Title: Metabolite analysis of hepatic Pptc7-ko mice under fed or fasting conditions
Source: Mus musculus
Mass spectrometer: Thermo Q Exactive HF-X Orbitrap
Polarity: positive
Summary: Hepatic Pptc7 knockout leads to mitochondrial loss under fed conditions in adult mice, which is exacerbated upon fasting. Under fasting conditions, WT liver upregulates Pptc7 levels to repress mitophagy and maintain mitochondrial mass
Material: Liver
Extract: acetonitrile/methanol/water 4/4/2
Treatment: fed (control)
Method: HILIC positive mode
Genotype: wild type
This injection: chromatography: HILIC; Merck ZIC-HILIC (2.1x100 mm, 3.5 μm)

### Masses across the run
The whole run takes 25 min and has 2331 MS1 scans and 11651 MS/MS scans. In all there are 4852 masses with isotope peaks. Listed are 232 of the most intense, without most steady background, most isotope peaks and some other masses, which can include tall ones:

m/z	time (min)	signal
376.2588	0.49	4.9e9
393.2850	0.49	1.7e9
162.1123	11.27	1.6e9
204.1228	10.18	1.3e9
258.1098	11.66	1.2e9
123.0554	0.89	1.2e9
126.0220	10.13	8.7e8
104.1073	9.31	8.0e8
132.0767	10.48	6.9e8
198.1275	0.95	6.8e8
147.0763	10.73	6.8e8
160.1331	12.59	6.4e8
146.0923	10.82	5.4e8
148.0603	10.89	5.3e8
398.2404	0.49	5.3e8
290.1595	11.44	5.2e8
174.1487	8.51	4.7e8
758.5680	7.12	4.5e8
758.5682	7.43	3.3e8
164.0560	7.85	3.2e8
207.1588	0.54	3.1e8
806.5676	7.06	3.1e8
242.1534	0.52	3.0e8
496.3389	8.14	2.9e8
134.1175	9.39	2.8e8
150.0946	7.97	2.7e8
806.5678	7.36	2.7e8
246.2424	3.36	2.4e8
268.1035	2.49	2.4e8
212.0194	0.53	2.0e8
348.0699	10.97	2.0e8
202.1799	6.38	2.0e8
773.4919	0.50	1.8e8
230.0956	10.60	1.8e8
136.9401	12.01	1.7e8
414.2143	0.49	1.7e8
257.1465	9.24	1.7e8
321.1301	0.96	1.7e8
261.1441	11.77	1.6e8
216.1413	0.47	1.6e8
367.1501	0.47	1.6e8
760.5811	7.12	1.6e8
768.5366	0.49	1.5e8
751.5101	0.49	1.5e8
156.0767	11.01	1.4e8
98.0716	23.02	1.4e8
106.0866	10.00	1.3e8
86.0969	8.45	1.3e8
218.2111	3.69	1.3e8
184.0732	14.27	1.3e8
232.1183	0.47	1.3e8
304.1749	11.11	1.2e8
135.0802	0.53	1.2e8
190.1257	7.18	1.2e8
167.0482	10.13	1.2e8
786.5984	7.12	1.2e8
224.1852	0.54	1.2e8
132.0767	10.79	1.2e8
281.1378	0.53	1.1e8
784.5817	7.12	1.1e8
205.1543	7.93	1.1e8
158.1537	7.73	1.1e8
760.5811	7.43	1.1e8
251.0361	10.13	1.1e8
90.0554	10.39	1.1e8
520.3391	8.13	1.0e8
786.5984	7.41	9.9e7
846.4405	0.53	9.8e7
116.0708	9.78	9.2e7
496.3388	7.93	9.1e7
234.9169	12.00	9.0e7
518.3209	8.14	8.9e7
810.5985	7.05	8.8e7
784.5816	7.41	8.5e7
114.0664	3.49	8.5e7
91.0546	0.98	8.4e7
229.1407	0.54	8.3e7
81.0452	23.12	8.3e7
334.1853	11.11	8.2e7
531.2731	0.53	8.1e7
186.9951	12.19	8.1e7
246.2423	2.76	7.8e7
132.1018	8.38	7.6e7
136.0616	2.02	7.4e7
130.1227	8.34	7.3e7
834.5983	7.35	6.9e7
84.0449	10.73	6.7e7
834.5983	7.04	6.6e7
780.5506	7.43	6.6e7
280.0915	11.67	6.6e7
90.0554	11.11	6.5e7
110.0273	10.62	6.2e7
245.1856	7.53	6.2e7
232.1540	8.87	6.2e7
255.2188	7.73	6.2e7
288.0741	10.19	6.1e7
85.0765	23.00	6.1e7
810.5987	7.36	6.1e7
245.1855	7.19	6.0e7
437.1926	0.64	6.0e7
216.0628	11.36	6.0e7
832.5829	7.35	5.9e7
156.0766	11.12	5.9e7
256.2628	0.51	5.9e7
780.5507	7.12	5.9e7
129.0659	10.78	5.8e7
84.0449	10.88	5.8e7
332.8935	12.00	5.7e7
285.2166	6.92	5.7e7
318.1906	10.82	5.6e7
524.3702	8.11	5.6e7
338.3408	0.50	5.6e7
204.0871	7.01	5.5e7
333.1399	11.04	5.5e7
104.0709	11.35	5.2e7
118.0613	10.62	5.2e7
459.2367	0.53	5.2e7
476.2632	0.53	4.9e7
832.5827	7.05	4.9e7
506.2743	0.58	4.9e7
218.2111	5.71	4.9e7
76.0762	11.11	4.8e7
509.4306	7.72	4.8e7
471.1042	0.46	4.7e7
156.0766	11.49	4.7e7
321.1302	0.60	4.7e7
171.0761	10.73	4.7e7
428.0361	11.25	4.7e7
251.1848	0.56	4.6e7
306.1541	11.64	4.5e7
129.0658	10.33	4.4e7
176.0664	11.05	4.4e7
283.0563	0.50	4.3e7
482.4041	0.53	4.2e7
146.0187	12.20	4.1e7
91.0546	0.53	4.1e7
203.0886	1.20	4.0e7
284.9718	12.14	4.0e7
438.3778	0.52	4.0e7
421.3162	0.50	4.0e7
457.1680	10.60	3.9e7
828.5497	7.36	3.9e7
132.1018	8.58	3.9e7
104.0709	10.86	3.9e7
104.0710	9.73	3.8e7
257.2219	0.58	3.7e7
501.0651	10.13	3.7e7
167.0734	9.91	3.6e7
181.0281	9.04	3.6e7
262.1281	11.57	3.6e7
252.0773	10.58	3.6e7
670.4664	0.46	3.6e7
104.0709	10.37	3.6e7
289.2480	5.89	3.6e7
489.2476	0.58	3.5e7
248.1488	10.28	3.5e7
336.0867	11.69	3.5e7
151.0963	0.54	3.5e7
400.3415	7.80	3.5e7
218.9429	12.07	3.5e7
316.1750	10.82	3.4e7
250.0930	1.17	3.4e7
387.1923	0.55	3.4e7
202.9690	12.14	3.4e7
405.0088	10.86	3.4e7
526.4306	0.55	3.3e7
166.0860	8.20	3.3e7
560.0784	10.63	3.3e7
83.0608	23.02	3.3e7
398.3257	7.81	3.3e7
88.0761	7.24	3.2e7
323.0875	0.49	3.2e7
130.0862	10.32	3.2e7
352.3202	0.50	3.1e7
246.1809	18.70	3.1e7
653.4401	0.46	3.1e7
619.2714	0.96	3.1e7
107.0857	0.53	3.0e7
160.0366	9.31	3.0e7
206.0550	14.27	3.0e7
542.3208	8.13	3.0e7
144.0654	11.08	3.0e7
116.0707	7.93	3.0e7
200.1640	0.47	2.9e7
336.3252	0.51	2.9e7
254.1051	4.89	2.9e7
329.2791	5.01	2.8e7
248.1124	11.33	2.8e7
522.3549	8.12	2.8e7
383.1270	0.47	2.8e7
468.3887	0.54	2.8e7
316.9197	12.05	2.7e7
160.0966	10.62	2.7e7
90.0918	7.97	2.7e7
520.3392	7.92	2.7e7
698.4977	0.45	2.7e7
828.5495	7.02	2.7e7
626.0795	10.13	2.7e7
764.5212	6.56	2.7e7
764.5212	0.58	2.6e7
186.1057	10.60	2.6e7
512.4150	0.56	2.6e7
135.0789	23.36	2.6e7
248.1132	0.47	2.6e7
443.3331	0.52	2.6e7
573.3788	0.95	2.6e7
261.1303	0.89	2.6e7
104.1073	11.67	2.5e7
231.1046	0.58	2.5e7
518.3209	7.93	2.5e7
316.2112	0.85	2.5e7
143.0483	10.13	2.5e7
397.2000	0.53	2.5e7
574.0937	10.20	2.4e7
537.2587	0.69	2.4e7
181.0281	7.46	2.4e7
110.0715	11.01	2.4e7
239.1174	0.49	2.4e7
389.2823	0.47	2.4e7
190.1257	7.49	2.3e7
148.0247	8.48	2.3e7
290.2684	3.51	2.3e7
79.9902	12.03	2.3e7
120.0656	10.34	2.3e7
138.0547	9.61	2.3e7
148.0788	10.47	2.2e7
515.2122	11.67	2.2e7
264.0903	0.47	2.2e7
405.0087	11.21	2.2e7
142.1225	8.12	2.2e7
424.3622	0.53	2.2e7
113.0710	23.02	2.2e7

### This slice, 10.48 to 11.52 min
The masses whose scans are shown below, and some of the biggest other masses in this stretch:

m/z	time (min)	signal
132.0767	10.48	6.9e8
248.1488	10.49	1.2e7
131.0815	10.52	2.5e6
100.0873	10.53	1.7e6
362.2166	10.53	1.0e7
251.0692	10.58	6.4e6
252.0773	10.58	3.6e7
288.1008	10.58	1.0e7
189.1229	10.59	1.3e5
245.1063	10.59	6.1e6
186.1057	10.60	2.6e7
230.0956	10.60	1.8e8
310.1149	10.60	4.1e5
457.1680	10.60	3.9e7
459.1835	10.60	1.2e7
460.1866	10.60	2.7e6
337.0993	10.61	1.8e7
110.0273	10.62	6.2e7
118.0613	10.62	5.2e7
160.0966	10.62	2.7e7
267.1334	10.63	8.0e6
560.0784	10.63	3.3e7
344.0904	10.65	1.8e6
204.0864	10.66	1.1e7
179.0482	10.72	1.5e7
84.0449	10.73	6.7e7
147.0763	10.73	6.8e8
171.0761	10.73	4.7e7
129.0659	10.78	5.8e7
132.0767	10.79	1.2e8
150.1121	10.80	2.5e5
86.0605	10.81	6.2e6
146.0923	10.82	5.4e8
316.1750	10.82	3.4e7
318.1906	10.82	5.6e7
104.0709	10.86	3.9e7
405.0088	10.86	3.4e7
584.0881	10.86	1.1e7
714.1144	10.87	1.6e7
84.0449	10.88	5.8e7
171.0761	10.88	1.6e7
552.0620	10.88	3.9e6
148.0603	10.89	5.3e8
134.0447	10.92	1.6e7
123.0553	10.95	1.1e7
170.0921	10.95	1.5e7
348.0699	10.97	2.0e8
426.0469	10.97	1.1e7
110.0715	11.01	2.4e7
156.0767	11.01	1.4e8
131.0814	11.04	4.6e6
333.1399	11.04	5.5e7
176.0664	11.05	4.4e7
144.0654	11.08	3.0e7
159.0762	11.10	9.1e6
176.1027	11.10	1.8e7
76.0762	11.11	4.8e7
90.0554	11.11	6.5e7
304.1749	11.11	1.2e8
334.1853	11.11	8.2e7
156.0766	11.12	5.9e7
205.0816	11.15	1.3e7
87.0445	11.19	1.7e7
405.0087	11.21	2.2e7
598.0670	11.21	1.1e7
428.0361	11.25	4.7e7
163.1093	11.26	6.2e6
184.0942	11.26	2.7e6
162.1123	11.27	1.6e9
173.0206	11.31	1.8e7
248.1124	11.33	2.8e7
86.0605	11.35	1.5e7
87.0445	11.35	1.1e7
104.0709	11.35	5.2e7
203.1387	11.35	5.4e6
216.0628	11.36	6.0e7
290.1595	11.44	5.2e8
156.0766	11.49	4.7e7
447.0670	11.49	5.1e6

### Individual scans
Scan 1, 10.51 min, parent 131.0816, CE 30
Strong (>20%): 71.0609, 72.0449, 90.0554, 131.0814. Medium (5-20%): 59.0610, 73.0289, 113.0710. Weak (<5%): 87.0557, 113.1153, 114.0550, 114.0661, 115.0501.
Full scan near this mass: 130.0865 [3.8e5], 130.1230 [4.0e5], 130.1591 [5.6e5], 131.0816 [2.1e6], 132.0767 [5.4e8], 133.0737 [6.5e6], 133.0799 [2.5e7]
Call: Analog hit: 3-Guanidinopropionic acid | N=C(N)NCCC(=O)O | [M+H]+ | delta -0.9952 | +CH -N. Formula C5H10N2O2, [M+H]+. The link is tentative.
Assigned peaks:
- 131.0814 = precursor
- 115.0501 = C4H7N2O2+ (CH4 lost)
- 114.0550 = C5H8NO2+ (NH3 lost)
- 113.0710 = C5H9N2O+ (H2O lost)
- 90.0554 = C3H8NO2+ (C2H3N lost)
- 73.0289 = C3H5O2+ (C2H6N2 lost)
- 72.0449 = C3H6NO+ (C2H5NO lost)
- 71.0609 = C3H7N2+ (C2H4O2 lost)
- 59.0610 = C2H7N2+ (C3H4O2 lost)

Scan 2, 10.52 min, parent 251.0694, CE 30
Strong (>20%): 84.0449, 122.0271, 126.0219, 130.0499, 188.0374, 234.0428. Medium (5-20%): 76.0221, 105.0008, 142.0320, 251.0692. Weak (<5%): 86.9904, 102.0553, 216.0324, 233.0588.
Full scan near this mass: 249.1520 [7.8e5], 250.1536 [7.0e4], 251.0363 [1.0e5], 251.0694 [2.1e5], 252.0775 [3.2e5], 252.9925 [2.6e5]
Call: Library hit: gamma-Glutamylcysteine; C8H14N2O5S; [M+H]+; NC(CCC(O)=NC(CS)C(=O)O)C(=O)O.
Assigned peaks:
- 251.0692 = precursor
- 234.0428 = C8H12NO5S+ (NH3 lost)
- 188.0374 = C7H10NO3S+ (CH5NO2 lost)
- 142.0320 = C6H8NOS+
- 130.0499 = C5H8NO3+
- 122.0271 = C3H8NO2S+
- 105.0008 = C3H5O2S+
- 102.0553 = C4H8NO2+
- 86.9904 = C3H3OS+
- 84.0449 = C4H6NO+
- 76.0221 = C2H6NS+

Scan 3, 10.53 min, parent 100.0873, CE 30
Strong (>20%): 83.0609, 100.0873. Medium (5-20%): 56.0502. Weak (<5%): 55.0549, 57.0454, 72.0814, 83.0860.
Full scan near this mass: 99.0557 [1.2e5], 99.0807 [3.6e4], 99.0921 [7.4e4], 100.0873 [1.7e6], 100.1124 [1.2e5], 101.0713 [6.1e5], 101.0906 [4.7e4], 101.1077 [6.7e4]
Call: Precursor loses NH3 to 83.0609. Small ions: 83.0609 C4H7N2+. No confident formula. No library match.

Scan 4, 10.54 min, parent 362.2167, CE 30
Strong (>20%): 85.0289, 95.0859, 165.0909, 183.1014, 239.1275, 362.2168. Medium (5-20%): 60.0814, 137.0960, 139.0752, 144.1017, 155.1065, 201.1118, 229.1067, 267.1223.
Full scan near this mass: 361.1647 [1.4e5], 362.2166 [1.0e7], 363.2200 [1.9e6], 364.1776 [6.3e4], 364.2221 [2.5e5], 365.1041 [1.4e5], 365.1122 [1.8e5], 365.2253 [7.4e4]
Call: Lipid CAR 10:1;O3 (C17H31NO7, [M+H]+); chains and positions are not fixed. Estimated probability 0.95.
Assigned peaks:
- 362.2168 = precursor
- 267.1223 = C14H19O5+
- 229.1067 = C11H17O5+
- 201.1118 = C10H17O4+
- 183.1014 = C10H15O3+
- 165.0909 = C10H13O2+
- 155.1065 = C9H15O2+
- 144.1017 = C7H14NO2+
- 139.0752 = C8H11O2+
- 137.0960 = C9H13O+
- 95.0859 = C7H11+
- 85.0289 = C4H5O2+
- 60.0814 = C3H10N+

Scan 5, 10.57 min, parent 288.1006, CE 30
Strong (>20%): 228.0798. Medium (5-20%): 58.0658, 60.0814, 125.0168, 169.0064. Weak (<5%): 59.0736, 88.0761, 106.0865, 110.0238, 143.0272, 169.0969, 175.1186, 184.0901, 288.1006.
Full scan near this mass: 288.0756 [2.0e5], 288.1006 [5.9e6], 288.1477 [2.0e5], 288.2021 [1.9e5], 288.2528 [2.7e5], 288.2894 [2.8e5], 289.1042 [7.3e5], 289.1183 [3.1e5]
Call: Tentative composition C11H18N3O4S+. Estimated probability 0.79.
Assigned peaks:
- 288.1006 = precursor
- 228.0798 = C9H14N3O2S+ (C2H4O2 lost)
- 169.0064 = C6H5N2O2S+
- 125.0168 = C5H5N2S+
- 60.0814 = C3H10N+
- 58.0658 = C3H8N+

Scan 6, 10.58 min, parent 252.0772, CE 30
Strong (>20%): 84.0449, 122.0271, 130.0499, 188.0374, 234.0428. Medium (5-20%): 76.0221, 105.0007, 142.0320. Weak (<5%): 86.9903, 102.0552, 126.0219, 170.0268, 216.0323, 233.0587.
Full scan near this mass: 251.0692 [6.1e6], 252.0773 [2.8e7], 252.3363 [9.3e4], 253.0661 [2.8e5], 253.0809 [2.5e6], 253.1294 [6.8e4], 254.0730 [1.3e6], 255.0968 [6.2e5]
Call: [M+Na]+ of C9H15N3O2S, probably Ergothioneine, C[N+](C)(C)C(Cc1cnc([S-])[nH]1)C(=O)O. Another ion of the same compound would help confirm this. Estimated probability 0.72.
Assigned peaks:
- 142.0320 = C6H8NOS+
- 130.0499 = C6H7N2Na+•
- 122.0271 = C3H8NO2S+
- 105.0007 = C3H5O2S+
- 84.0449 = C4H6NO+
- 76.0221 = C2H6NS+

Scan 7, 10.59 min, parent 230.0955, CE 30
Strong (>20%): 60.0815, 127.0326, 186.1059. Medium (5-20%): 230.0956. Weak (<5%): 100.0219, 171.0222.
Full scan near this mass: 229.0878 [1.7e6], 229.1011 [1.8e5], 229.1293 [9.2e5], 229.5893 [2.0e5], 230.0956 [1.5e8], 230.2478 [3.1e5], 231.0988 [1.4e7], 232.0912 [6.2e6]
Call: Appears at about the same time as scan 6, and together they fit one molecule, C9H15N3O2S, as [M+Na]+ there and [M+H]+ here. That would make the ion C9H16N3O2S+.
Assigned peaks:
- 230.0956 = precursor
- 186.1059 = C8H16N3S+ (CO2 lost)
- 127.0326 = C5H7N2S+
- 60.0815 = C3H10N+

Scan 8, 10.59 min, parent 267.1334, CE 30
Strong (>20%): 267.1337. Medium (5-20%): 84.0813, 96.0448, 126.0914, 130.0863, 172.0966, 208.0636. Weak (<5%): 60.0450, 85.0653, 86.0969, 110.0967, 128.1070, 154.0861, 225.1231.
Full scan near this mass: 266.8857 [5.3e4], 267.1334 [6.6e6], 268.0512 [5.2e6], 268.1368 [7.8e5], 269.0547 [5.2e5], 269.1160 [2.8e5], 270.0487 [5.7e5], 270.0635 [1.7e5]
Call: Ion formula C13H19N2O4+; adduct and structure open. Estimated probability 0.96. Likely class: Carboxylic acids and derivatives.
Assigned peaks:
- 267.1337 = precursor
- 225.1231 = C11H17N2O3+ (C2H2O lost)
- 172.0966 = C8H14NO3+ (C5H5NO lost)
- 154.0861 = C8H12NO2+
- 130.0863 = C6H12NO2+
- 128.1070 = C7H14NO+
- 126.0914 = C7H12NO+
- 110.0967 = C7H12N+
- 96.0448 = C5H6NO+
- 86.0969 = C5H12N+
- 85.0653 = C5H9O+
- 84.0813 = C5H10N+
- 60.0450 = C2H6NO+
Candidates for C13H18N2O4 [M+H]+, with the chance of each:
- 12% CC(=O)NC(CCCCn1ccc(=O)cc1)C(=O)O (in silico)
- 3% CC(=O)NC(CCCC[n+]1cccc(O)c1)C(=O)[O-] (in silico)
- 85% not listed

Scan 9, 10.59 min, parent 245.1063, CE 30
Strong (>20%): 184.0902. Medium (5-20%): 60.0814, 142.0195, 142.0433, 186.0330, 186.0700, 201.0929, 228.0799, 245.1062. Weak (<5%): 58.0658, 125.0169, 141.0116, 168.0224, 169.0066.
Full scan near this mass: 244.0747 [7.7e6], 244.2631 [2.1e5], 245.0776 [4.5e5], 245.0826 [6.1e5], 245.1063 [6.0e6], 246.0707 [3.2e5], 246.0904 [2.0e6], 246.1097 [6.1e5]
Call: Ion formula C9H17N4O2S+; adduct and structure open. Estimated probability 0.95.
Assigned peaks:
- 245.1062 = precursor
- 228.0799 = C9H14N3O2S+ (NH3 lost)
- 186.0700 = C7H12N3OS+ (C2H5NO lost)
- 186.0330 = C6H8N3O2S+ (C3H9N lost)
- 184.0902 = C8H14N3S+ (CH3NO2 lost)
- 142.0433 = C5H8N3S+
- 125.0169 = C5H5N2S+
- 60.0814 = C3H10N+

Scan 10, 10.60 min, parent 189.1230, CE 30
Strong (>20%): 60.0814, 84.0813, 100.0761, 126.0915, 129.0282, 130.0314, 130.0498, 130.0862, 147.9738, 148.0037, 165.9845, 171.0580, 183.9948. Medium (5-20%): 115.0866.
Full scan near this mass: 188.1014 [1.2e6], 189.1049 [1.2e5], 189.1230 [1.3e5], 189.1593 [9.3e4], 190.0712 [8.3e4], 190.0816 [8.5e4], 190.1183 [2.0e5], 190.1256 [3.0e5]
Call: Precursor loses C5H7NO3 to 60.0814. Small ions: 130.0862 C6H12NO2+, 130.0498 C5H8NO3+, 126.0915 C7H12NO+, 115.0866 C5H11N2O+, 100.0761 C5H10NO+, 84.0813 C5H10N+. Often a marker: 84.0813 (lysine or pipecolate immonium); isomers are possible. No confident formula. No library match. The spectrum may be mixed.

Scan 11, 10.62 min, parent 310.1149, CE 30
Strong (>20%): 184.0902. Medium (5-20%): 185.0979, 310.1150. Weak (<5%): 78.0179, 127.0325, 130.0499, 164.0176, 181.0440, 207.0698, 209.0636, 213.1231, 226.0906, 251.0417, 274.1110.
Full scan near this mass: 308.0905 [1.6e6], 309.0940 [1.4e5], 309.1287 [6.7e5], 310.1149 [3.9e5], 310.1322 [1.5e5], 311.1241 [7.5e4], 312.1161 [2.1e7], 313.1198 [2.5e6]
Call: No confident formula. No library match.

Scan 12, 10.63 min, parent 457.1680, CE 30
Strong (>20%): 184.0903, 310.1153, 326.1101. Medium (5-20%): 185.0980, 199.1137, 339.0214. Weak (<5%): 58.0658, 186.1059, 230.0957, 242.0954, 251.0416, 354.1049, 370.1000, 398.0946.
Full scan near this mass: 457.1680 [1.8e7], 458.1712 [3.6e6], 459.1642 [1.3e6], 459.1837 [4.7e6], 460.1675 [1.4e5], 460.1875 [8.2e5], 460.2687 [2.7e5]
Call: No confident formula. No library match.

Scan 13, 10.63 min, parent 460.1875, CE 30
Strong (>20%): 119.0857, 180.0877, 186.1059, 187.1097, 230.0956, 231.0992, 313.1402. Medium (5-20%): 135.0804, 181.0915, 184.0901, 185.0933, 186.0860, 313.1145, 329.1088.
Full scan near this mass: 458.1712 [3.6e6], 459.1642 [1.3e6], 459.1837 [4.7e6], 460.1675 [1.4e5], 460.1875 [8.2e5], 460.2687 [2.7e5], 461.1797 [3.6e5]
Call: Small ions: 135.0804 C9H11O+, 119.0857 C9H11+. No confident formula. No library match.

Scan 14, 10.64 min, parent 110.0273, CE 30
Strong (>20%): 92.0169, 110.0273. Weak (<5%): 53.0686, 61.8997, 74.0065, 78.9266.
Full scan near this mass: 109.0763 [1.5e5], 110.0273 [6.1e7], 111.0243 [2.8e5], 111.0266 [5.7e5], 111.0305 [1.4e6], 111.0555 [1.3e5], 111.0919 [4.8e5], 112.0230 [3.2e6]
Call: Likely formula C2H7NO2S ([M+H]+, ion C2H8NO2S+). Estimated probability 0.72.
Assigned peaks:
- 110.0273 = precursor
- 92.0169 = C2H6NOS+ (H2O lost)
Candidates for C2H7NO2S [M+H]+, with the chance of each:
- 44% Hypotaurine, NCCS(=O)O
- 5% 2-amino-1-sulfanylethane-1,1-diol, NCC(O)(O)S
- 4% CC=S(N)(=O)O
- 47% not listed

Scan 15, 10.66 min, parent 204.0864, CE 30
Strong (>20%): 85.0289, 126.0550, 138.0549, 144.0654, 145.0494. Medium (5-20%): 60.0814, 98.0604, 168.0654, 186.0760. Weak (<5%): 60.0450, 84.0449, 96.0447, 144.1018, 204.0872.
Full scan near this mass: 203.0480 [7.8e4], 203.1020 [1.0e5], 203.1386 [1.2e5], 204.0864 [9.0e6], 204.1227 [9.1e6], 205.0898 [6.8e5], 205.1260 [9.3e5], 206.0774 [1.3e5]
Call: Tentatively N-acetylglucosamine, CC(=O)NC1C(O)OC(CO)C(O)C1O (C8H15NO6, [M+H-H2O]+). Estimated probability 0.56. The spectrum may be mixed.
Assigned peaks:
- 204.0872 = precursor
- 186.0760 = C8H12NO4+ (H2O lost)
- 168.0654 = C8H10NO3+ (2 H2O lost)
- 145.0494 = C6H9O4+ (C2H5NO lost)
- 144.0654 = C6H10NO3+ (C2H4O2 lost)
- 138.0549 = C7H8NO2+
- 126.0550 = C6H8NO2+ (C2H6O3 lost)
- 98.0604 = C5H8NO+
- 96.0447 = C5H6NO+
- 85.0289 = C4H5O2+
- 84.0449 = C4H6NO+
- 60.0814 = C3H10N+
Candidates, with the chance of each:
- 56% N-acetylglucosamine, CC(=O)NC1C(O)OC(CO)C(O)C1O as [M+H-H2O]+
- 9% N-Acetyl-glucopyranosylamine, CC(=O)NC1OC(CO)C(O)C(O)C1O as [M+H-H2O]+
- 3% CC1=NC2C(O1)OC(CO)C(O)C2O as [M+H]+
- 32% not listed

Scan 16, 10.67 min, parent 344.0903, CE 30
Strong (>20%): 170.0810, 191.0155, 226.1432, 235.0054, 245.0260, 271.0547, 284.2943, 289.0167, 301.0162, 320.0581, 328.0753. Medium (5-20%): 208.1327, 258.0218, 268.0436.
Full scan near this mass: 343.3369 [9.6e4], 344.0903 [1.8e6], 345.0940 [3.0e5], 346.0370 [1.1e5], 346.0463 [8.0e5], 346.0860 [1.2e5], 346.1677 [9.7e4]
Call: Small ions: 170.0810 C8H12NO3+. No confident formula. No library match.

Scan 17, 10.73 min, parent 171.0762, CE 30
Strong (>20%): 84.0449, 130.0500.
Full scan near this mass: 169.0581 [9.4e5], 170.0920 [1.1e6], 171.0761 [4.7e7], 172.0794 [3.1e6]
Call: Ion formula C7H11N2O3+; adduct and structure open. Estimated probability 0.99.
Assigned peaks:
- 130.0500 = C5H8NO3+ (C2H3N lost)
- 84.0449 = C4H6NO+ (C3H5NO2 lost)

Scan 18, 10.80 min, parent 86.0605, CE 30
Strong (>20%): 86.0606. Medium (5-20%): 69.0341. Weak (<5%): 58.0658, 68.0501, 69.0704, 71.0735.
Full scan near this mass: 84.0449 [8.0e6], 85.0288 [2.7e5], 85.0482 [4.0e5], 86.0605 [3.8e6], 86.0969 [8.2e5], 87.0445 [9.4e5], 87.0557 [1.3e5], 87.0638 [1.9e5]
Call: Precursor loses NH3 to 69.0341, H2O to 68.0501. No confident formula. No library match.

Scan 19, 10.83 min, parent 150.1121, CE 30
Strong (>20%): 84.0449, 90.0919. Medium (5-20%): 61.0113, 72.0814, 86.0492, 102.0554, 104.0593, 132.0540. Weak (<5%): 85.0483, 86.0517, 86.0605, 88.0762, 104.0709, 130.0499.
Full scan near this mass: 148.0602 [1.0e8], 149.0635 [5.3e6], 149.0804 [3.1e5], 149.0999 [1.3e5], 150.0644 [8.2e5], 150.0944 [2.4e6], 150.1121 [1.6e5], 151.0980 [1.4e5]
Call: Tentative composition C6H16NO3+. Estimated probability 0.76. The spectrum may be mixed.
Assigned peaks:
- 102.0554 = C4H8NO2+
- 90.0919 = C4H12NO+ (C2H4O2 lost)
- 88.0762 = C4H10NO+ (C2H6O2 lost)
- 84.0449 = C4H6NO+
- 72.0814 = C4H10N+ (C2H6O3 lost)

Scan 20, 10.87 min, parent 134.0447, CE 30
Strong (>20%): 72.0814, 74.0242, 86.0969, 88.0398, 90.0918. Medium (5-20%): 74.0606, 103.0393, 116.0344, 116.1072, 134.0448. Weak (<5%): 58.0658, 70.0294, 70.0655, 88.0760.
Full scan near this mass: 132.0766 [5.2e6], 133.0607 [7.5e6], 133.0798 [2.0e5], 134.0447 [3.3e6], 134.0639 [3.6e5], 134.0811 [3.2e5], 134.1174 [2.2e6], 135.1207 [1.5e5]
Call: Ion formula C4H8NO4+; adduct and structure open. This scan alone may not settle the call.

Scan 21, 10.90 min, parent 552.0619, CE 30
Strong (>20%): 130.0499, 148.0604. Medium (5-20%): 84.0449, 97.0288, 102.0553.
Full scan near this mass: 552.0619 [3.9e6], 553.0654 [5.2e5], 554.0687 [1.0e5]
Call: Formula candidates: C14H24N3O16P2+ 0.77; C22H18NO16+ 0.22. Top candidate: [M+H]+ of C14H23N3O16P2. If C14H24N3O16P2+: fragments: 148.0604 C5H10NO4+, 130.0499 C5H8NO3+, 102.0553 C4H8NO2+, 97.0288 C5H5O2+, 84.0449 C4H6NO+. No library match.

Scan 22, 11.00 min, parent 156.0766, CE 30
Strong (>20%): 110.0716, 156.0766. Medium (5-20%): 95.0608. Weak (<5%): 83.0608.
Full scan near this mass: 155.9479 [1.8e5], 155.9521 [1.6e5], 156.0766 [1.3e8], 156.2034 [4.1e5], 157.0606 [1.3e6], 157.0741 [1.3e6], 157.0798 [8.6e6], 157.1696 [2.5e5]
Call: [M+H]+ of C6H9N3O2; a weak lead is histidine, NC(Cc1c[nH]cn1)C(=O)O or something close to it. Estimated probability 0.56. Likely class: Carboxylic acids and derivatives.
Assigned peaks:
- 156.0766 = precursor
- 110.0716 = C5H8N3+ (CH2O2 lost)
- 95.0608 = C5H7N2+ (CH3NO2 lost)
Candidates for C6H9N3O2 [M+H]+, with the chance of each:
- 47% histidine, NC(Cc1c[nH]cn1)C(=O)O
- 53% not listed

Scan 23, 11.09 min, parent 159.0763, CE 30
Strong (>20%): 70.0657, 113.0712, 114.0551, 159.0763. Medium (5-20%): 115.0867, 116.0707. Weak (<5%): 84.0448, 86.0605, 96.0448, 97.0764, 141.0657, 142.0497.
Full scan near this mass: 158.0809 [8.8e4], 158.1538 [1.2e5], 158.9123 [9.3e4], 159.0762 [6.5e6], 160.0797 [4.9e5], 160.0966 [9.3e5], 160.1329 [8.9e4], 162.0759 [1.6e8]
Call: Likely formula C6H10N2O3 ([M+H]+, ion C6H11N2O3+). Estimated probability 0.86. Likely class: Carboxylic acids and derivatives.
Assigned peaks:
- 159.0763 = precursor
- 116.0707 = C5H10NO2+ (HNCO lost)
- 115.0867 = C5H11N2O+ (CO2 lost)
- 114.0551 = C5H8NO2+ (CH3NO lost)
- 113.0712 = C5H9N2O+ (CH2O2 lost)
- 70.0657 = C4H8N+ (C2H3NO3 lost)
Candidates for C6H10N2O3 [M+H]+, with the chance of each:
- 9% NC(CCCN=C=O)C(=O)O (in silico)
- 7% 2-oxo-1,3-diazepane-4-carboxylic acid, O=C1NCCCC(C(=O)O)N1
- 84% not listed

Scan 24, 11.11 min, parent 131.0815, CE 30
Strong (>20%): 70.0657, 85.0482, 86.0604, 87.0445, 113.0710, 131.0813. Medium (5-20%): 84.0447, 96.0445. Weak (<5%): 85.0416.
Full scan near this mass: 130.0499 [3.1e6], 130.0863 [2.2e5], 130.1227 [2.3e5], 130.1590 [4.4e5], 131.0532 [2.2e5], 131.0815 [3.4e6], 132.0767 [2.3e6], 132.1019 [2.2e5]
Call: Likely formula C5H10N2O2 ([M+H]+, ion C5H11N2O2+). Estimated probability 0.70.
Assigned peaks:
- 131.0813 = precursor
- 113.0710 = C5H9N2O+ (H2O lost)
- 96.0445 = C5H6NO+ (H2O + NH3 lost)
- 87.0445 = C4H7O2+ (CH4N2 lost)
- 86.0604 = C4H8NO+ (CH3NO lost)
- 84.0447 = C4H6NO+ (CH5NO lost)
- 70.0657 = C4H8N+ (CH3NO2 lost)

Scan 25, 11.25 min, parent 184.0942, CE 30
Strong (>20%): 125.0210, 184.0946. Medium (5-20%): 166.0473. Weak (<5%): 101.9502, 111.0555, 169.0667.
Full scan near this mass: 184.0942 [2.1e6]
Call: Tentatively Carnitine, C[N+](C)(C)CC(O)CC(=O)O (C7H15NO3, [M+Na]+). Estimated probability 0.50.
Assigned peaks:
- 184.0946 = precursor
- 125.0210 = C4H6NaO3+ (C3H9N lost)
Candidates for C7H16NO3 [M+Na]+, with the chance of each:
- 50% Carnitine, C[N+](C)(C)CC(O)CC(=O)O
- 50% not listed

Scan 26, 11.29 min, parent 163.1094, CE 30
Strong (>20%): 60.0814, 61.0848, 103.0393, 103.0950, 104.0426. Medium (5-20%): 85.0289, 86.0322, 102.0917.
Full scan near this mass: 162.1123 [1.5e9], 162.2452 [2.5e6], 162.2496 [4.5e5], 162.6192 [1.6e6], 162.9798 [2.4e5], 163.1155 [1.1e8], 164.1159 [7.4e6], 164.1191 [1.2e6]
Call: Small ions: 103.0393 C4H7O3+, 102.0917 C5H12NO+. No confident formula. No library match. The spectrum may be mixed.

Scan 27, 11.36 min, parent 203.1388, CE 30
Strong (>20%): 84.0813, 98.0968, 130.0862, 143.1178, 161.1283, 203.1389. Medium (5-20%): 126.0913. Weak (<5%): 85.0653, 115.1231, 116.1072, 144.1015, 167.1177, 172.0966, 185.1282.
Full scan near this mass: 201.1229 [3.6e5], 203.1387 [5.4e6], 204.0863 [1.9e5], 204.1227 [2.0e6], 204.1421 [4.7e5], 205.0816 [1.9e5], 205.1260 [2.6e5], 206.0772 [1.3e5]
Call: [M+H]+ of C9H18N2O3, probably N2-acetyl,N6-methyllysine, CNCCCCC(NC(C)=O)C(=O)O. Estimated probability 0.75. Likely class: Carboxylic acids and derivatives.
Assigned peaks:
- 203.1389 = precursor
- 172.0966 = C8H14NO3+ (CH5N lost)
- 167.1177 = C9H15N2O+ (2 H2O lost)
- 161.1283 = C7H17N2O2+ (C2H2O lost)
- 143.1178 = C7H15N2O+ (C2H4O2 lost)
- 130.0862 = C6H12NO2+ (C3H7NO lost)
- 126.0913 = C7H12NO+ (C2H7NO2 lost)
- 115.1231 = C6H15N2+ (C3H4O3 lost)
- 98.0968 = C6H12N+
- 84.0813 = C5H10N+
Candidates for C9H18N2O3 [M+H]+, with the chance of each:
- 75% N2-acetyl,N6-methyllysine, CNCCCCC(NC(C)=O)C(=O)O
- 25% not listed

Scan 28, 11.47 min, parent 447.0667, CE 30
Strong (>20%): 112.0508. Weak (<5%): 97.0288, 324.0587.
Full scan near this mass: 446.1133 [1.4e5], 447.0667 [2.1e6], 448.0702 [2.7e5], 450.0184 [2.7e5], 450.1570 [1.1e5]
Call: [M+H]+ of C11H20N4O11P2; probably Cdp-ethanolamine, NCCOP(=O)(O)OP(=O)(O)OCC1OC(n2ccc(N)nc2=O)C(O)C1O or a near isomer. Estimated probability 0.82.
Assigned peaks:
- 112.0508 = C4H6N3O+
Candidates for C11H20N4O11P2 [M+H]+, with the chance of each:
- 24% Cdp-ethanolamine, NCCOP(=O)(O)OP(=O)(O)OCC1OC(n2ccc(N)nc2=O)C(O)C1O
- 76% not listed

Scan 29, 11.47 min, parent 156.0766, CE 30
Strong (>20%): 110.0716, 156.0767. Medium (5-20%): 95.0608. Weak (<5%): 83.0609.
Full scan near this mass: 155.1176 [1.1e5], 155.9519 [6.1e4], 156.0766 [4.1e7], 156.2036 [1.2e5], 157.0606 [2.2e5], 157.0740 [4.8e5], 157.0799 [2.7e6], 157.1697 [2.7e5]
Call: [M+H]+ of C6H9N3O2; a weak lead is histidine, NC(Cc1c[nH]cn1)C(=O)O or something close to it. Estimated probability 0.56.
Assigned peaks:
- 156.0767 = precursor
- 110.0716 = C5H8N3+ (CH2O2 lost)
- 95.0608 = C5H7N2+ (CH3NO2 lost)
Candidates for C6H9N3O2 [M+H]+, with the chance of each:
- 47% histidine, NC(Cc1c[nH]cn1)C(=O)O
- 53% not listed

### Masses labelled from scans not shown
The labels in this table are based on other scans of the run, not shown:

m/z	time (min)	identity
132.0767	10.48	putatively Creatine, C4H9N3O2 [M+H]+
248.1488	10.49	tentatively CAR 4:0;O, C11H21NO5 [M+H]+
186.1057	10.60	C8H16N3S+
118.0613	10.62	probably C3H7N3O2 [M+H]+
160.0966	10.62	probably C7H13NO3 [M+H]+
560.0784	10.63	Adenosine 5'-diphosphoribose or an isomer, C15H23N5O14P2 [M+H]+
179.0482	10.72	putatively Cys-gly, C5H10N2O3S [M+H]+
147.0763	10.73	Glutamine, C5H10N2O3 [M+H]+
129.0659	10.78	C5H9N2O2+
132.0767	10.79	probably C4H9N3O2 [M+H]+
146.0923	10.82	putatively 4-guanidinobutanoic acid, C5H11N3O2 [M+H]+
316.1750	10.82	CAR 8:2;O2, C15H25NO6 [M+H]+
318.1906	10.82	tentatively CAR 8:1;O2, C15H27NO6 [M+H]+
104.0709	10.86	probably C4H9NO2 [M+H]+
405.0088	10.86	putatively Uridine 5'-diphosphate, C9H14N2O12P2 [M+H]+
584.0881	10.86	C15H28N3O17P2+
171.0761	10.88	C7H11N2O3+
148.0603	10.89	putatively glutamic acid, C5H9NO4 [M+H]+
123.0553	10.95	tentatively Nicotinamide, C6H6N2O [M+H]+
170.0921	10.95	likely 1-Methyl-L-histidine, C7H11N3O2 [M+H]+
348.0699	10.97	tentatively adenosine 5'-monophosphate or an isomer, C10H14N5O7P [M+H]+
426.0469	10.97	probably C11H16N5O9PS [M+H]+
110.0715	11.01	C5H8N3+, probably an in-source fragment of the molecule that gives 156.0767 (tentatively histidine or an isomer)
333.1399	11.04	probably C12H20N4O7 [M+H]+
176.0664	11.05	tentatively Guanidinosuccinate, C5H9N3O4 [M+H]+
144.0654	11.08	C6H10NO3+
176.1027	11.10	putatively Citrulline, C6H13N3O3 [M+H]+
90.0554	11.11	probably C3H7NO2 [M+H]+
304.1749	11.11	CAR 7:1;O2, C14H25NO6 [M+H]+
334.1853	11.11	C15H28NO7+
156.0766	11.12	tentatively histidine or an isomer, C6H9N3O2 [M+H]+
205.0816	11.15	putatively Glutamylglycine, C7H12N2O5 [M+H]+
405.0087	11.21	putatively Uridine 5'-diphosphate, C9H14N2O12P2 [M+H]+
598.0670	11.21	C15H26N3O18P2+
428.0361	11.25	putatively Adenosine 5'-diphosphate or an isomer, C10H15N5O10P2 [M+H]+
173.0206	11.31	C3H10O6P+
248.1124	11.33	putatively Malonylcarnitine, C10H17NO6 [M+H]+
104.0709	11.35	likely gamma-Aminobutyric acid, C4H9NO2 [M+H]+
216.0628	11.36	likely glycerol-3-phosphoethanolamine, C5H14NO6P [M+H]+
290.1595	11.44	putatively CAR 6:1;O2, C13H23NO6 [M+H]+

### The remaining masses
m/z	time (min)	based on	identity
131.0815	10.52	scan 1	probably C5H10N2O2 [M+H]+
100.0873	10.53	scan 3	not assigned
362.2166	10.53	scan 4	CAR 10:1;O3, C17H31NO7 [M+H]+
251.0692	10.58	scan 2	putatively gamma-Glutamylcysteine, C8H14N2O5S [M+H]+
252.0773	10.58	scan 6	likely Ergothioneine, C9H15N3O2S [M+Na]+
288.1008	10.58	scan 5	tentatively C11H18N3O4S+
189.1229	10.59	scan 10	not assigned
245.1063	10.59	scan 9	C9H17N4O2S+
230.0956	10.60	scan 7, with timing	probably [M+H]+ of the molecule that gives 252.0773 (likely Ergothioneine)
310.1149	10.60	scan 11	not assigned
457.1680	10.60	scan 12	not assigned
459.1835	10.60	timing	probably [2M+H]+ of the molecule that gives 252.0773 (likely Ergothioneine)
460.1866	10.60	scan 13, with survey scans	probably an isotope peak of 459.1835
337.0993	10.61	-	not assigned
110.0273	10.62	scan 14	probably C2H7NO2S [M+H]+
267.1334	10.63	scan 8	C13H19N2O4+
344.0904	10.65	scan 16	not assigned
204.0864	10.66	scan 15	tentatively N-acetylglucosamine, C8H15NO6 [M+H-H2O]+ (the spectrum may be mixed)
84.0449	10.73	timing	probably an in-source fragment of the molecule that gives 171.0761 (C7H11N2O3+)
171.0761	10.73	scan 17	C7H11N2O3+
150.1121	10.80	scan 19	tentatively C6H16NO3+ (the spectrum may be mixed)
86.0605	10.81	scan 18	not assigned
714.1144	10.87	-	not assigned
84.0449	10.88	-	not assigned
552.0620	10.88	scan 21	not assigned
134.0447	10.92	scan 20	probably C4H8NO4+
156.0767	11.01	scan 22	tentatively histidine or an isomer, C6H9N3O2 [M+H]+
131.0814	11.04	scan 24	probably C5H10N2O2 [M+H]+
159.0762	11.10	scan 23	probably C6H10N2O3 [M+H]+
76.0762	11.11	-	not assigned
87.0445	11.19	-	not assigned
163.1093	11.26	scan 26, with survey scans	probably an isotope peak of 162.1123
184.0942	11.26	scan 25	tentatively Carnitine, C7H15NO3 [M+Na]+
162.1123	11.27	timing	probably [M+H]+ of the molecule that gives 184.0942 (tentatively Carnitine)
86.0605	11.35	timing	probably [M+H-H2O]+ of the molecule that gives 104.0709 (likely gamma-Aminobutyric acid)
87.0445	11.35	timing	probably [M+H-NH3]+ of the molecule that gives 104.0709 (likely gamma-Aminobutyric acid)
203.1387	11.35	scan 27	likely N2-acetyl,N6-methyllysine, C9H18N2O3 [M+H]+
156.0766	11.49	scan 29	tentatively histidine or an isomer, C6H9N3O2 [M+H]+
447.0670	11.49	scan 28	likely Cdp-ethanolamine or an isomer, C11H20N4O11P2 [M+H]+

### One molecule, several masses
- At 10.58 min, 3 masses probably come from one molecule, likely Ergothioneine (C9H15N3O2S): 252.0773 [M+Na]+, 230.0956 [M+H]+ and 459.1835 [2M+H]+.
- At 11.01 min, 2 masses probably come from one molecule, tentatively histidine or an isomer (C6H9N3O2): 156.0767 [M+H]+ and 110.0715 fragment.
- At 11.26 min, 2 masses probably come from one molecule, tentatively Carnitine (C7H15NO3): 184.0942 [M+Na]+ and 162.1123 [M+H]+.
- At 11.35 min, 3 masses probably come from one molecule, likely gamma-Aminobutyric acid (C4H9NO2): 104.0709 [M+H]+, 86.0605 [M+H-H2O]+ and 87.0445 [M+H-NH3]+.